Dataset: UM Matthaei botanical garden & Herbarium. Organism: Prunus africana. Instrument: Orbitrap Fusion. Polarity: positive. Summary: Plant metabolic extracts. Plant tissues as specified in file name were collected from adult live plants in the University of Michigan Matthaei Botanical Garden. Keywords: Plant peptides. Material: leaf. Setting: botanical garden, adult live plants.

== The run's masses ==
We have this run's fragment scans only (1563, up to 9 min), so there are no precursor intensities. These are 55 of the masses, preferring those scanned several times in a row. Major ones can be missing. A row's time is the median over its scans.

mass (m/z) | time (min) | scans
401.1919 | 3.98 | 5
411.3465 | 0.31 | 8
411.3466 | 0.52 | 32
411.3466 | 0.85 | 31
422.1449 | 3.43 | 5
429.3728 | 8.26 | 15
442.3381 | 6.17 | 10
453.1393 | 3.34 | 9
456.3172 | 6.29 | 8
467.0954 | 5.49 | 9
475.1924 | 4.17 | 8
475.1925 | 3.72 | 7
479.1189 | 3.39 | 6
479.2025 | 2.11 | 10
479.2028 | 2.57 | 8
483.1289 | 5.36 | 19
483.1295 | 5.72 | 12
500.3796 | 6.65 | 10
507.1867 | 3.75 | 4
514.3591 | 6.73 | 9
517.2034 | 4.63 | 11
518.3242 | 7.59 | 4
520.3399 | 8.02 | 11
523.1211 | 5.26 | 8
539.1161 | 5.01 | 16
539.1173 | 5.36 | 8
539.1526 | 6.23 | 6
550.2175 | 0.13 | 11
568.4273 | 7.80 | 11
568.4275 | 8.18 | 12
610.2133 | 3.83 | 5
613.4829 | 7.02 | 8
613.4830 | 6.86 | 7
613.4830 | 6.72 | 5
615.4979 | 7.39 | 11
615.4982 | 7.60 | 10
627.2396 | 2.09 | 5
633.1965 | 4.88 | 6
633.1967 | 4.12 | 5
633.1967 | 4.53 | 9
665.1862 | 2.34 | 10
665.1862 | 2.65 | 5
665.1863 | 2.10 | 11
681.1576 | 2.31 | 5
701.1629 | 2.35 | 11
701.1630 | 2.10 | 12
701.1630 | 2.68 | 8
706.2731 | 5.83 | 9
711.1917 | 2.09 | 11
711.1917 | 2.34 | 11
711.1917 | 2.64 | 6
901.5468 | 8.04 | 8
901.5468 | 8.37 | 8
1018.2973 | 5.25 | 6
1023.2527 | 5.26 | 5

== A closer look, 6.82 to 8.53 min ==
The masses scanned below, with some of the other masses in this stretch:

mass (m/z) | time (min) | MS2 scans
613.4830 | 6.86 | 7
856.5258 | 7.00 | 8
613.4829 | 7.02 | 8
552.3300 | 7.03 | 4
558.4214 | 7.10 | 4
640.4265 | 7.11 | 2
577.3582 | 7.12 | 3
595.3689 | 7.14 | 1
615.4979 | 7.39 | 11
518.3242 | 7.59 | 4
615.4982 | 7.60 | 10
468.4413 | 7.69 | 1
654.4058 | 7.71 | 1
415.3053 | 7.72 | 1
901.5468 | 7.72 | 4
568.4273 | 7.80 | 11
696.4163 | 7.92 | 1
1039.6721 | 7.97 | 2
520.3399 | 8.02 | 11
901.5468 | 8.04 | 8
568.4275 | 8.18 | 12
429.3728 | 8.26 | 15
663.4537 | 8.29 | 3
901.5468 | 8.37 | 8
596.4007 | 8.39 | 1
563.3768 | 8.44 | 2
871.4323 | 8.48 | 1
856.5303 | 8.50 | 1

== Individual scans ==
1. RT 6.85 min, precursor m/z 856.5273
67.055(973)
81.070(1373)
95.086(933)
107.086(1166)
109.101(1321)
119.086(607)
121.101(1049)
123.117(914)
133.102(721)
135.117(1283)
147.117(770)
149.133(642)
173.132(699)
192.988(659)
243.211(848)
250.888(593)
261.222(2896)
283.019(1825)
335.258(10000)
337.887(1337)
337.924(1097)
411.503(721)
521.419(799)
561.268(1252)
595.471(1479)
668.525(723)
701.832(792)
Fragments are those of a sulfoquinovosyldiacylglycerol. Mass fits SQDG 18:3_18:3, C45H74O12S, as [M+NH4]+.
Peaks:
  67.055 = C5H7+
  81.070 = C6H9+
  95.086 = C7H11+
  107.086 = C8H11+
  109.101 = C8H13+
  119.086 = C9H11+
  121.101 = C9H13+
  123.117 = C9H15+
  133.102 = C10H13+
  135.117 = C10H15+
  147.117 = C11H15+
  149.133 = C11H17+
  173.132 = C13H17+
  243.211 = C18H27+
  261.222 = C18H29O+
  335.258 = C21H35O3+
  521.419 = C36H57S+
  668.525 = C42H70NO5+ loss of C3H8O7S

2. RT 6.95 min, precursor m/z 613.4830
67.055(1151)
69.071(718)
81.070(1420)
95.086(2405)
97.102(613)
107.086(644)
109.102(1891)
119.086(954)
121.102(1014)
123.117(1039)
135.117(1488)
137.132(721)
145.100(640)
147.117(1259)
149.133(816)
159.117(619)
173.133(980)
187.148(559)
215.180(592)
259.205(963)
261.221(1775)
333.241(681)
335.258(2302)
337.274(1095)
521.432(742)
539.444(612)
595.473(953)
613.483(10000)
Composition C39H65O5+; not identified further. Estimated probability 1.00.
Peaks:
  67.055 = C5H7+
  69.071 = C5H9+
  81.070 = C6H9+
  95.086 = C7H11+
  97.102 = C7H13+
  107.086 = C8H11+
  109.102 = C8H13+
  119.086 = C9H11+
  121.102 = C9H13+
  123.117 = C9H15+
  135.117 = C10H15+
  137.132 = C10H17+
  147.117 = C11H15+
  149.133 = C11H17+
  159.117 = C12H15+
  173.133 = C13H17+
  187.148 = C14H19+
  215.180 = C16H23+
  259.205 = C18H27O+
  261.221 = C18H29O+
  335.258 = C21H35O3+
  337.274 = C21H37O3+
  595.473 = C39H63O4+ loss of H2O
  613.483 = precursor

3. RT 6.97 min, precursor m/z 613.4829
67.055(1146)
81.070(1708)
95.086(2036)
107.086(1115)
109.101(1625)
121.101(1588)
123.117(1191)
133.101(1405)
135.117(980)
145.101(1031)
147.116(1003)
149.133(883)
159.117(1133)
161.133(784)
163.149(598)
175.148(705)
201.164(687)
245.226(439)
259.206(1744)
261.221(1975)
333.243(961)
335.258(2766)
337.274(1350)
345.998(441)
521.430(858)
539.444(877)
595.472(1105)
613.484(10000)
Composition C39H65O5+; not identified further. Estimated probability 1.00. Class: Glycerolipids.
Peaks:
  67.055 = C5H7+
  81.070 = C6H9+
  95.086 = C7H11+
  107.086 = C8H11+
  109.101 = C8H13+
  121.101 = C9H13+
  123.117 = C9H15+
  133.101 = C10H13+
  135.117 = C10H15+
  145.101 = C11H13+
  147.116 = C11H15+
  149.133 = C11H17+
  159.117 = C12H15+
  161.133 = C12H17+
  163.149 = C12H19+
  175.148 = C13H19+
  201.164 = C15H21+
  245.226 = C18H29+
  259.206 = C18H27O+
  261.221 = C18H29O+
  333.243 = C21H33O3+
  335.258 = C21H35O3+
  337.274 = C21H37O3+
  595.472 = C39H63O4+ loss of H2O
  613.484 = precursor

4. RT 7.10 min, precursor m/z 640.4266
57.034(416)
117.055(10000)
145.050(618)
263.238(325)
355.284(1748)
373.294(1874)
Small ions: 145.050 C6H9O4+, 117.055 C5H9O3+.

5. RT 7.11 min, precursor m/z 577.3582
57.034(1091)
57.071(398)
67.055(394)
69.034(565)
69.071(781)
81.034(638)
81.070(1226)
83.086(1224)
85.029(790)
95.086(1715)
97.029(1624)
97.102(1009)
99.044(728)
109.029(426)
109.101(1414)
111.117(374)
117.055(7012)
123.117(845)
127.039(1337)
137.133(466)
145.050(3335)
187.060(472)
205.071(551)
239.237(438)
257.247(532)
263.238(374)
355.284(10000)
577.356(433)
Ion C29H53O11+, likely [M+H]+ of C29H52O11; structure open. Estimated probability 0.96.
Peaks:
  57.034 = C3H5O+
  69.034 = C4H5O+
  69.071 = C5H9+
  81.034 = C5H5O+
  81.070 = C6H9+
  83.086 = C6H11+
  85.029 = C4H5O2+
  95.086 = C7H11+
  97.029 = C5H5O2+
  97.102 = C7H13+
  99.044 = C5H7O2+
  109.029 = C6H5O2+
  109.101 = C8H13+
  117.055 = C5H9O3+
  123.117 = C9H15+
  127.039 = C6H7O3+
  137.133 = C10H17+
  145.050 = C6H9O4+
  187.060 = C8H11O5+
  205.071 = C8H13O6+
  239.237 = C16H31O+
  257.247 = C16H33O2+
  355.284 = C21H39O4+
  577.356 = precursor

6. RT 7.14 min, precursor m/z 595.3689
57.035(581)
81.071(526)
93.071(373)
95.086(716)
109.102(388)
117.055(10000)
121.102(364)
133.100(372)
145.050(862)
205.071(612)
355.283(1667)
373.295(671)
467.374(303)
Composition C29H55O12+; not identified further. Another ion of the same compound would help confirm this. Estimated probability 0.91.
Peaks:
  57.035 = C3H5O+
  81.071 = C6H9+
  95.086 = C7H11+
  117.055 = C5H9O3+
  145.050 = C6H9O4+
  205.071 = C8H13O6+
  373.295 = C21H41O5+

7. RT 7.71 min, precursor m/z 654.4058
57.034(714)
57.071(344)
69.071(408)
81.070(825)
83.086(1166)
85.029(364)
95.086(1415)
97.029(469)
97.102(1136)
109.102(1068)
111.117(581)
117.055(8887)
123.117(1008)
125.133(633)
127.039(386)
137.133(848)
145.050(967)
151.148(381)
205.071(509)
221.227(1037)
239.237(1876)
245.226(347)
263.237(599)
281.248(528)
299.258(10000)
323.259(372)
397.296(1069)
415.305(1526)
Tentative composition C31H60NO13+. Estimated probability 0.59.
Structure candidates for C31H56O13 [M+NH4]+, most likely first:
  COC(=O)CCCCCCCC=CCCCCCCC(C)OC1OC(CO)C(O)C(O)C1OC1OC(CO)C(O)C(O)C1O, p=0.14
  CC(CCCCCCC=CCCCCCCCCC(=O)O)OC1OC(CO)C(O)C(O)C1OC1OC(CO)C(O)C(O)C1O, p=0.04
  other, p=0.82
Peaks:
  57.034 = C3H5O+
  69.071 = C5H9+
  81.070 = C6H9+
  83.086 = C6H11+
  95.086 = C7H11+
  97.029 = C5H5O2+
  97.102 = C7H13+
  109.102 = C8H13+
  111.117 = C8H15+
  117.055 = C5H9O3+
  123.117 = C9H15+
  125.133 = C9H17+
  137.133 = C10H17+
  145.050 = C6H9O4+
  205.071 = C8H13O6+
  221.227 = C16H29+
  239.237 = C16H31O+
  263.237 = C18H31O+
  281.248 = C18H33O2+
  299.258 = C18H35O3+
  397.296 = C23H41O5+
  415.305 = C23H43O6+

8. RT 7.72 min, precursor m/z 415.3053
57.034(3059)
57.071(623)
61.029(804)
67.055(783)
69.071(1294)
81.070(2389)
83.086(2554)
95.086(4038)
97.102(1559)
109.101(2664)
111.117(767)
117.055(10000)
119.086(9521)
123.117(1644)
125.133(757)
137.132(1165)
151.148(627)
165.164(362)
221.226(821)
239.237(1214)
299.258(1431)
Composition C23H43O6+; not identified further. Estimated probability 1.00.
Peaks:
  57.034 = C3H5O+
  57.071 = C4H9+
  61.029 = C2H5O2+
  67.055 = C5H7+
  69.071 = C5H9+
  81.070 = C6H9+
  83.086 = C6H11+
  95.086 = C7H11+
  97.102 = C7H13+
  109.101 = C8H13+
  111.117 = C8H15+
  117.055 = C5H9O3+
  119.086 = C9H11+
  123.117 = C9H15+
  125.133 = C9H17+
  137.132 = C10H17+
  151.148 = C11H19+
  221.226 = C16H29+ loss of C7H14O6
  239.237 = C16H31O+ loss of C7H12O5
  299.258 = C18H35O3+ loss of C5H8O3

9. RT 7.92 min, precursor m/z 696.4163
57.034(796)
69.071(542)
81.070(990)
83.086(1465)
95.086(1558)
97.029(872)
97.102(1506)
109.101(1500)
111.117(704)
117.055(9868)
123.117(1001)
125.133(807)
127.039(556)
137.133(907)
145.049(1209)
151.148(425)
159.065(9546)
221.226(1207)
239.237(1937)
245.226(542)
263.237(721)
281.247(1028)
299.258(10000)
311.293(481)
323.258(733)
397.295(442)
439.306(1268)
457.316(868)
Tentative composition C33H62NO14+. Estimated probability 0.55.
Peaks:
  57.034 = C3H5O+
  69.071 = C5H9+
  81.070 = C6H9+
  83.086 = C6H11+
  95.086 = C7H11+
  97.029 = C5H5O2+
  97.102 = C7H13+
  109.101 = C8H13+
  111.117 = C8H15+
  117.055 = C5H9O3+
  123.117 = C9H15+
  125.133 = C9H17+
  127.039 = C6H7O3+
  137.133 = C10H17+
  145.049 = C6H9O4+
  151.148 = C11H19+
  159.065 = C7H11O4+
  221.226 = C16H29+
  239.237 = C16H31O+
  245.226 = C18H29+
  263.237 = C18H31O+
  281.247 = C18H33O2+
  299.258 = C18H35O3+
  323.258 = C20H35O3+
  397.295 = C23H41O5+
  439.306 = C25H43O6+
  457.316 = C25H45O7+

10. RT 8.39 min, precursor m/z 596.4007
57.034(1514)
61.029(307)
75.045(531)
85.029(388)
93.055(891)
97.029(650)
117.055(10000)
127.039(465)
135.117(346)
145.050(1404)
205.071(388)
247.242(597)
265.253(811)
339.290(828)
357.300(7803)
Formula candidates: C29H58NO11+, score 0.73. If C29H58NO11+: peaks explained: 357.300 C21H41O4+, 339.290 C21H39O3+, 265.253 C18H33O+, 247.242 C18H31+, 145.050 C6H9O4+, 127.039 C6H7O3+, 117.055 C5H9O3+, 97.029 C5H5O2+, 93.055 C3H9O3+, 75.045 C3H7O2+, 57.034 C3H5O+.

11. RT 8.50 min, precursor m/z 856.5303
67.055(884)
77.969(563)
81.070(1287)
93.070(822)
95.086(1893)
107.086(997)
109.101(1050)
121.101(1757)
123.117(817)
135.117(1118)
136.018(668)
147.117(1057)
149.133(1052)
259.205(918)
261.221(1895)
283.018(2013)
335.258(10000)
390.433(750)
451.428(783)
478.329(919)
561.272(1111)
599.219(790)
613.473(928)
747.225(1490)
Small ions: 149.133 C11H17+, 147.117 C11H15+, 135.117 C10H15+, 123.117 C9H15+, 121.101 C9H13+, 109.101 C8H13+, 107.086 C8H11+, 95.086 C7H11+, 93.070 C7H9+, 81.070 C6H9+.

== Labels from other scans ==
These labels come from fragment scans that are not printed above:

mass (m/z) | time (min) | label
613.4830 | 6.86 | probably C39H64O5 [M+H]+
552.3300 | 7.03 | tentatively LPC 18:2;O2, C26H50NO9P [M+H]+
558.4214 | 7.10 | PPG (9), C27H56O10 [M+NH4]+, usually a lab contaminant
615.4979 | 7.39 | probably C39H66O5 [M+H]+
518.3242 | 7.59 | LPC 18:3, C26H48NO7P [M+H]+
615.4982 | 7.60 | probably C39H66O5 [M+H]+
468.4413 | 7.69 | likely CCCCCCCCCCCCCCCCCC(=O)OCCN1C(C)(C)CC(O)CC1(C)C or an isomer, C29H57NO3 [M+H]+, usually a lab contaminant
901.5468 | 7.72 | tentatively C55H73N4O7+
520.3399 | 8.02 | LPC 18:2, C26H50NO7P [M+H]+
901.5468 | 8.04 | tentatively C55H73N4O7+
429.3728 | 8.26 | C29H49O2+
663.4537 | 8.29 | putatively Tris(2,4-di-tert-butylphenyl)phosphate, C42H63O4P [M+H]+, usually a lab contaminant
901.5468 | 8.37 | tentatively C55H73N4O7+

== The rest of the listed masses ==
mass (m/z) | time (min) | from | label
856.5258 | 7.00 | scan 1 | SQDG 18:3_18:3, C45H74O12S [M+NH4]+
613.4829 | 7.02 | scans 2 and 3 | C39H65O5+
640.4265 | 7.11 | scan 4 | unassigned
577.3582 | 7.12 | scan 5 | probably C29H52O11 [M+H]+
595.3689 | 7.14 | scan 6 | probably C29H55O12+
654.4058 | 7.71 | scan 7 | tentatively C31H60NO13+
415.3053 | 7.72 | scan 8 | C23H43O6+
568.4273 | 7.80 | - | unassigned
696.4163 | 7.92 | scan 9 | tentatively C33H62NO14+
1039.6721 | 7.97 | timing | probably [2M+H]+ of the molecule that gives 520.3399 (LPC 18:2)
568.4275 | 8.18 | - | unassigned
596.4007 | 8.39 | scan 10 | unassigned
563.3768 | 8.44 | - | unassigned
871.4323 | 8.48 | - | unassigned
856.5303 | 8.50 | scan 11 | unassigned

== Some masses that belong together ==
- At 8.02 min, 2 masses probably come from one molecule, LPC 18:2 (C26H50NO7P): 520.3399 [M+H]+ and 1039.6721 [2M+H]+.